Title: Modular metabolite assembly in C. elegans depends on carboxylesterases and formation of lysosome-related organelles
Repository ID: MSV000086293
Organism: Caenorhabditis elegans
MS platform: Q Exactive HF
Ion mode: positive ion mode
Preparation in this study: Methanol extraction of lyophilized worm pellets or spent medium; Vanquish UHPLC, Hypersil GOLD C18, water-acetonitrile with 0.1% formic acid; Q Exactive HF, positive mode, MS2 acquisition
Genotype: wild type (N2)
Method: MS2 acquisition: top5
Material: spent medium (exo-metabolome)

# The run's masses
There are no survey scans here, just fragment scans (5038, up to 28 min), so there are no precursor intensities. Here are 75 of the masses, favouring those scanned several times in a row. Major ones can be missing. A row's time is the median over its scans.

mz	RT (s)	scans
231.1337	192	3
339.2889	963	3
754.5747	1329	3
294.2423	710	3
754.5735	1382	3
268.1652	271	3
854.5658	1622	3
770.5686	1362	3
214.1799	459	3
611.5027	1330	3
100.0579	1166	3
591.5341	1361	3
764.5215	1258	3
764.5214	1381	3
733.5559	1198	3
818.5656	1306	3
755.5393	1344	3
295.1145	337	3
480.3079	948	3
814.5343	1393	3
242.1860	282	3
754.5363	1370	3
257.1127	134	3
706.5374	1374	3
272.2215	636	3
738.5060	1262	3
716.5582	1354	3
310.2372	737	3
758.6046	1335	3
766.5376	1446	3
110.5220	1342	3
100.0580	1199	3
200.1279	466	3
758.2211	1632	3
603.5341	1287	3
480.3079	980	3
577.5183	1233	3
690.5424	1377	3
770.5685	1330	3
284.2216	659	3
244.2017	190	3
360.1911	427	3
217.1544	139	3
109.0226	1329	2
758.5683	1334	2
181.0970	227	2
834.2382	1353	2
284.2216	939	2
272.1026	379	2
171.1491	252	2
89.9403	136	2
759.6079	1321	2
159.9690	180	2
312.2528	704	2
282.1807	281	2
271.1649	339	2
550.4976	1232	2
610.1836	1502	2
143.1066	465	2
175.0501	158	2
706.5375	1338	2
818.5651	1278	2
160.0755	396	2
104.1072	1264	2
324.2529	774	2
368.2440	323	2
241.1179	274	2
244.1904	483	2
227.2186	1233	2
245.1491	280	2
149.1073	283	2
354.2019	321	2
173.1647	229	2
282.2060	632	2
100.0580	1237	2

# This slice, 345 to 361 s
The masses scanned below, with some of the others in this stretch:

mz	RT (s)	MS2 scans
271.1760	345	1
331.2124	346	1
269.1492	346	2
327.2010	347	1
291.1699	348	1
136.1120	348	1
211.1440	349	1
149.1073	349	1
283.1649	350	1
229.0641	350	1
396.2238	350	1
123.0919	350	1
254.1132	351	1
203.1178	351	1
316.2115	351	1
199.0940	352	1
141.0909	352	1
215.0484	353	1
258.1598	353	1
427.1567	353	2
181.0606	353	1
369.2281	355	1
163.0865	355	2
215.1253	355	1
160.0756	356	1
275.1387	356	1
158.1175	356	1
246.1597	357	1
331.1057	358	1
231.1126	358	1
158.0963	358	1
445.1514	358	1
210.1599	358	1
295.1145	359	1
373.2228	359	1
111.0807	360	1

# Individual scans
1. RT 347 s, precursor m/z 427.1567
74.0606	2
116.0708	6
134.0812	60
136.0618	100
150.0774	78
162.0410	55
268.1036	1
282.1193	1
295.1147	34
Ion C16H23N6O8+, likely [M+H]+ of C16H22N6O8; structure open. Confidence 0.97.
Peak formulas, by exact mass:
  m/z 116.0708 C5H10NO2+
  m/z 134.0812 C5H12NO3+
  m/z 295.1147 C10H19N2O8+
Possible structures for C16H22N6O8 [M+H]+ (probability):
  COC(=O)C(NC(=O)Nc1ncnc2c1ncn2C1OC(CO)C(O)C1O)C(C)O (in silico), p=0.15
  CCC(O)C(NC(=O)Nc1ncnc2c1ncn2C1OC(CO)C(O)C1O)C(=O)O, p=0.06
  CC(O)C(C(=O)O)N(C)C(=O)Nc1ncnc2c1ncn2C1OC(CO)C(O)C1O (in silico), p=0.03
  not listed, p=0.76

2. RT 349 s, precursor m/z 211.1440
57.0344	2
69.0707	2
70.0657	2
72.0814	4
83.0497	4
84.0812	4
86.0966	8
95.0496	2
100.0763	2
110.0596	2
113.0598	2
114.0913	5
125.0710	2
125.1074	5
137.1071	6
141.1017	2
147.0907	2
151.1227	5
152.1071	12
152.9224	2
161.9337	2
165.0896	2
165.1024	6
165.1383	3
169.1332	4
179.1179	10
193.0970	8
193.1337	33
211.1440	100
Composition C11H19N2O2+; not identified further. Confidence 0.98.
Peak formulas, by exact mass:
  m/z 57.0344 C3H5O+
  m/z 69.0707 C5H9+
  m/z 70.0657 C4H8N+
  m/z 72.0814 C4H10N+
  m/z 83.0497 C5H7O+
  m/z 84.0812 C5H10N+
  m/z 86.0966 C5H12N+
  m/z 95.0496 C6H7O+
  m/z 100.0763 C5H10NO+
  m/z 110.0596 C6H8NO+
  m/z 113.0598 C6H9O2+ loss of C5H10N2
  m/z 114.0913 C6H12NO+ loss of C5H7NO
  m/z 125.0710 C6H9N2O+ loss of C5H10O
  m/z 125.1074 C7H13N2+ loss of C4H6O2
  m/z 137.1071 C8H13N2+ loss of C3H6O2
  m/z 141.1017 C7H13N2O+ loss of C4H6O
  m/z 151.1227 C9H15N2+ loss of C2H4O2
  m/z 152.1071 C9H14NO+ loss of C2H5NO
  m/z 165.1024 C9H13N2O+ loss of C2H6O
  m/z 165.1383 C10H17N2+ loss of CH2O2
  m/z 169.1332 C9H17N2O+ loss of C2H2O
  m/z 179.1179 C10H15N2O+ loss of CH4O
  m/z 193.1337 C11H17N2O+ loss of H2O
  m/z 211.1440 C11H19N2O2+ precursor
Possible structures for C11H18N2O2 [M+H]+ (probability):
  2-methyl-N-(2-oxoazepan-3-yl)but-2-enamide, CC=C(C)C(=O)NC1CCCCNC1=O, p=0.05
  3-methyl-N-(2-oxoazepan-3-yl)but-2-enamide, CC(C)=CC(=O)NC1CCCCNC1=O, p=0.05
  3-[[(Z)-4-oxopent-2-en-2-yl]amino]azepan-2-one, CC(=O)C=C(C)NC1CCCCNC1=O, p=0.03
  not listed, p=0.87

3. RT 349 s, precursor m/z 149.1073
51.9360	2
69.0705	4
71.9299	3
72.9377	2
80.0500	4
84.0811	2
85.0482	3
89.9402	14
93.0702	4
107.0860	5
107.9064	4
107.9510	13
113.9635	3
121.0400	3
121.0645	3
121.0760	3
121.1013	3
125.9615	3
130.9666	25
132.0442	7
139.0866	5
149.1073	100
Composition C9H13N2+; not identified further. Another ion of the same compound would help confirm this.

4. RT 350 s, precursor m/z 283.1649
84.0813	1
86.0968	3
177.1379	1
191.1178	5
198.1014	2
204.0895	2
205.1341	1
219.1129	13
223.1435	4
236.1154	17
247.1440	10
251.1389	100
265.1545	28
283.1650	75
Tentative composition C14H23N2O4+. Confidence 0.58.
Peak formulas, by exact mass:
  m/z 191.1178 C11H15N2O+ loss of C3H8O3
  m/z 219.1129 C12H15N2O2+
  m/z 236.1154 C12H16N2O3+•
  m/z 247.1440 C14H19N2O2+ loss of 2 H2O
  m/z 251.1389 C13H19N2O3+ loss of CH4O
  m/z 265.1545 C14H21N2O3+ loss of H2O
  m/z 283.1650 C14H23N2O4+ precursor
Possible structures for C14H22N2O4 [M+H]+ (probability):
  2,5-bis(3-methoxypropylamino)cyclohexa-2,5-diene-1,4-dione, COCCCNC1=CC(=O)C(NCCCOC)=CC1=O, p=0.06
  Cladosin A (major tautomer), COC(CC(=N)C1=C(O)C(=C(C)C)NC1=O)CC(C)O, p=0.04
  not listed, p=0.90

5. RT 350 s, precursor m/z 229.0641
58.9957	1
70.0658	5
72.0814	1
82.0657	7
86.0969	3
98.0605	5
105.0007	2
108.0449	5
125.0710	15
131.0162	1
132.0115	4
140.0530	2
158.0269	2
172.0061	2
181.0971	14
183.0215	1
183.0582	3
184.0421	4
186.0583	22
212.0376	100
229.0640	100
Composition C9H13N2O3S+; not identified further. Confidence 0.99.
Peak formulas, by exact mass:
  m/z 70.0658 C4H8N+
  m/z 82.0657 C5H8N+
  m/z 98.0605 C5H8NO+
  m/z 108.0449 C6H6NO+
  m/z 125.0710 C6H9N2O+
  m/z 181.0971 C9H13N2O2+ loss of OS
  m/z 186.0583 C8H12NO2S+ loss of HNCO
  m/z 212.0376 C9H10NO3S+ loss of NH3
  m/z 229.0640 C9H13N2O3S+ precursor

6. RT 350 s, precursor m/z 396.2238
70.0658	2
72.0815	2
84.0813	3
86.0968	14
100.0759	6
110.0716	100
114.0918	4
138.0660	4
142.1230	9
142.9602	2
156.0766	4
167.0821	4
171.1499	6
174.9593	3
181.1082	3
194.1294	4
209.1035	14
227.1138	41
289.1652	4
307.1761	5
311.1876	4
Ion C18H30N5O5+, likely [M+H]+ of C18H29N5O5; structure open. Confidence 0.97.
Peak formulas, by exact mass:
  m/z 86.0968 C5H12N+
  m/z 100.0759 C5H10NO+
  m/z 110.0716 C5H8N3+
  m/z 114.0918 C6H12NO+
  m/z 142.1230 C8H16NO+
  m/z 156.0766 C6H10N3O2+
  m/z 171.1499 C9H19N2O+
  m/z 209.1035 C9H13N4O2+
  m/z 227.1138 C9H15N4O3+

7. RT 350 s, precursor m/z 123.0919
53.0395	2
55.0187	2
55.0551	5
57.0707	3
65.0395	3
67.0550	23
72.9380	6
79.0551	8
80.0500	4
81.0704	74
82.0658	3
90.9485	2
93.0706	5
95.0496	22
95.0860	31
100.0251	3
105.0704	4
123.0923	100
Composition C7H11N2+; not identified further. Confidence 1.00.
Peak formulas, by exact mass:
  m/z 55.0551 C4H7+ loss of C3H4N2
  m/z 67.0550 C5H7+ loss of C2H4N2
  m/z 79.0551 C6H7+ loss of CH4N2
  m/z 80.0500 C5H6N+ loss of C2H5N
  m/z 81.0704 C6H9+ loss of CH2N2
  m/z 123.0923 C7H11N2+ precursor

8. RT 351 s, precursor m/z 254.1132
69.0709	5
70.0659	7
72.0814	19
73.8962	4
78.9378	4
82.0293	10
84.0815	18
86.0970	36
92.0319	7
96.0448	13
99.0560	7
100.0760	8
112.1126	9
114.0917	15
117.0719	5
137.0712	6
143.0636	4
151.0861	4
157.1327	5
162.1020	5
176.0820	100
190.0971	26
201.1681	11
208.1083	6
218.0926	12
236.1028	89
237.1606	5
Composition C11H16N3O4+; not identified further. Confidence 0.98.
Peak formulas, by exact mass:
  m/z 69.0709 C5H9+
  m/z 70.0659 C4H8N+
  m/z 72.0814 C4H10N+
  m/z 82.0293 C4H4NO+
  m/z 84.0815 C5H10N+
  m/z 86.0970 C5H12N+
  m/z 96.0448 C5H6NO+
  m/z 99.0560 C4H7N2O+
  m/z 100.0760 C5H10NO+
  m/z 112.1126 C7H14N+
  m/z 114.0917 C6H12NO+
  m/z 137.0712 C7H9N2O+
  m/z 151.0861 C8H11N2O+
  m/z 176.0820 C9H10N3O+ loss of C2H6O3
  m/z 190.0971 C10H12N3O+ loss of CH2O2 + H2O
  m/z 208.1083 C10H14N3O2+ loss of CH2O2
  m/z 218.0926 C11H12N3O2+ loss of 2 H2O
  m/z 236.1028 C11H14N3O3+ loss of H2O

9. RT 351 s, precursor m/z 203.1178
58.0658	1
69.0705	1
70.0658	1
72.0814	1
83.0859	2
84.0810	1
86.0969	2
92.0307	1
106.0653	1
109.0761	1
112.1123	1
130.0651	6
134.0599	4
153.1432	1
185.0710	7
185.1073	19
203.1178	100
Tentative composition C12H15N2O+. Confidence 0.90.
Peak formulas, by exact mass:
  m/z 58.0658 C3H8N+
  m/z 69.0705 C5H9+
  m/z 70.0658 C4H8N+
  m/z 72.0814 C4H10N+
  m/z 83.0859 C6H11+
  m/z 106.0653 C7H8N+ loss of C5H7NO
  m/z 109.0761 C6H9N2+ loss of C6H6O
  m/z 130.0651 C9H8N+ loss of C3H7NO
  m/z 134.0599 C8H8NO+ loss of C4H7N
  m/z 185.1073 C12H13N2+ loss of H2O
  m/z 203.1178 C12H15N2O+ precursor

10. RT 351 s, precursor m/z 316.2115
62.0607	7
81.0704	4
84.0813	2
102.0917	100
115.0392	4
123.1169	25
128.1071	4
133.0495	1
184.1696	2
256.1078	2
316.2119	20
Ion C16H30NO5+, likely [M+H]+ of C16H29NO5; structure open. Confidence 0.91.
Peak formulas, by exact mass:
  m/z 62.0607 C2H8NO+
  m/z 102.0917 C5H12NO+
  m/z 123.1169 C9H15+
  m/z 316.2119 C16H30NO5+ precursor
Possible structures for C16H29NO5 [M+H]+ (probability):
  COC(=O)CCC(=O)OCCN1C(C)(C)CC(O)CC1(C)C, p=0.06
  CC1(C)CC(OC(=O)CCCC(=O)O)CC(C)(C)N1CCO (in silico), p=0.03
  COC(=O)CCC(=O)OC1CC(C)(C)N(CCO)C(C)(C)C1 (in silico), p=0.03
  not listed, p=0.88

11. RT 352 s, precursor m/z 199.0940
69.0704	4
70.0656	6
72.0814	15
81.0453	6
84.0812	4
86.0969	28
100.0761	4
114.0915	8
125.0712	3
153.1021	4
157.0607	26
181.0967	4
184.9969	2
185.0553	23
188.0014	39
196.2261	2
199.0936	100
By mass alone: 157.0607 C6H9N2O3+, 125.0712 C6H9N2O+, 81.0453 C4H5N2+, 70.0656 C4H8N+, 69.0704 C5H9+.

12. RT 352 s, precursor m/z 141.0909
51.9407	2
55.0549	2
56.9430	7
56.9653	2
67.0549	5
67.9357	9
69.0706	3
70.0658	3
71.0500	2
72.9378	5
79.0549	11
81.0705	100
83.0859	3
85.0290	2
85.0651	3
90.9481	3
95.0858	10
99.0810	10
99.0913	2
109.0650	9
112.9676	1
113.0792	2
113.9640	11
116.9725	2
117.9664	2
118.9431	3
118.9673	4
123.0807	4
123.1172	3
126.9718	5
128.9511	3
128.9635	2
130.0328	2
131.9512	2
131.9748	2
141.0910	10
Composition C8H13O2+; not identified further. Confidence 1.00.
Peak formulas, by exact mass:
  m/z 67.0549 C5H7+ loss of C3H6O2
  m/z 79.0549 C6H7+ loss of C2H6O2
  m/z 81.0705 C6H9+ loss of C2H4O2
  m/z 95.0858 C7H11+ loss of CH2O2
  m/z 99.0810 C6H11O+ loss of C2H2O
  m/z 109.0650 C7H9O+ loss of CH4O
  m/z 141.0910 C8H13O2+ precursor

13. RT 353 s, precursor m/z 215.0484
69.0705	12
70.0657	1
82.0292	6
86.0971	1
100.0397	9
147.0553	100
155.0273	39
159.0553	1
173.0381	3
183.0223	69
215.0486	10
Ion C8H11N2O3S+, likely [M+H]+ of C8H10N2O3S; structure open. Confidence 0.94.
Peak formulas, by exact mass:
  m/z 69.0705 C5H9+
  m/z 82.0292 C4H4NO+
  m/z 100.0397 C4H6NO2+
  m/z 147.0553 C8H7N2O+
  m/z 155.0273 C6H7N2OS+ loss of C2H4O2
  m/z 183.0223 C7H7N2O2S+ loss of CH4O
  m/z 215.0486 C8H11N2O3S+ precursor
Possible structures for C8H10N2O3S [M+H]+ (probability):
  methyl 2-(2-methylsulfanyl-6-oxo-1H-pyrimidin-5-yl)acetate, COC(=O)Cc1cnc(SC)[nH]c1=O, p=0.10
  methyl 2-(4-methoxypyrimidin-2-yl)sulfanylacetate, COC(=O)CSc1nccc(OC)n1, p=0.03
  not listed, p=0.87

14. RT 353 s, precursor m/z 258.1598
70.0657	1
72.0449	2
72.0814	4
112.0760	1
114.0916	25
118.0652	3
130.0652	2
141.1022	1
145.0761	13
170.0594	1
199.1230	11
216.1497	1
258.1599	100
Composition C15H20N3O+; not identified further. Confidence 0.94.
Peak formulas, by exact mass:
  m/z 70.0657 C4H8N+
  m/z 72.0449 C3H6NO+
  m/z 72.0814 C4H10N+
  m/z 114.0916 C6H12NO+
  m/z 118.0652 C8H8N+
  m/z 130.0652 C9H8N+
  m/z 141.1022 C7H13N2O+
  m/z 145.0761 C9H9N2+
  m/z 199.1230 C13H15N2+ loss of C2H5NO
  m/z 258.1599 C15H20N3O+ precursor

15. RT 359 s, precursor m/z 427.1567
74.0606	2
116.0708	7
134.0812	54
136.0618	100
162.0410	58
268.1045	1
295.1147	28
Ion C16H23N6O8+, likely [M+H]+ of C16H22N6O8; structure open. Confidence 0.99.
Peak formulas, by exact mass:
  m/z 116.0708 C5H10NO2+
  m/z 134.0812 C5H12NO3+
  m/z 295.1147 C10H19N2O8+
Possible structures for C16H22N6O8 [M+H]+ (probability):
  COC(=O)C(NC(=O)Nc1ncnc2c1ncn2C1OC(CO)C(O)C1O)C(C)O (in silico), p=0.10
  CCC(O)C(NC(=O)Nc1ncnc2c1ncn2C1OC(CO)C(O)C1O)C(=O)O, p=0.08
  not listed, p=0.82

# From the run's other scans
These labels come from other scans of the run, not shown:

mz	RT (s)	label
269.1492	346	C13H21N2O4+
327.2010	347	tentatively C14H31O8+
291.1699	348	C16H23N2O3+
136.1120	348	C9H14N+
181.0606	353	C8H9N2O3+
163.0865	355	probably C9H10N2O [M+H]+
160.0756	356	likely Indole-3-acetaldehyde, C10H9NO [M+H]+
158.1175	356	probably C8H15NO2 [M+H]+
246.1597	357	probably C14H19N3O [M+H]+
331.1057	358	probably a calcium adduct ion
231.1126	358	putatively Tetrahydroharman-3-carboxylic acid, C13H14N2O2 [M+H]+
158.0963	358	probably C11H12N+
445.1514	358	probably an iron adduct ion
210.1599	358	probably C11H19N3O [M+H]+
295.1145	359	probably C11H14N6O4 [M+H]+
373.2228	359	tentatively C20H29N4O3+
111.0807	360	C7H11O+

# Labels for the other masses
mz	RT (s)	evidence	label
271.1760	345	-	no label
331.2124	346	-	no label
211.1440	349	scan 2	C11H19N2O2+
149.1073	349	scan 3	probably C9H13N2+
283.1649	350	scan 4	tentatively C14H23N2O4+
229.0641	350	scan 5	C9H13N2O3S+
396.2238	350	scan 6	probably C18H29N5O5 [M+H]+
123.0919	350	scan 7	C7H11N2+
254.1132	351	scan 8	C11H16N3O4+
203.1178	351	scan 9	tentatively C12H15N2O+
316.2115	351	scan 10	probably C16H29NO5 [M+H]+
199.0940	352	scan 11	no label
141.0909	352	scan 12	C8H13O2+
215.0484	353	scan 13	probably C8H10N2O3S [M+H]+
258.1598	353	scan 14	C15H20N3O+
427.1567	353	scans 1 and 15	probably C16H22N6O8 [M+H]+
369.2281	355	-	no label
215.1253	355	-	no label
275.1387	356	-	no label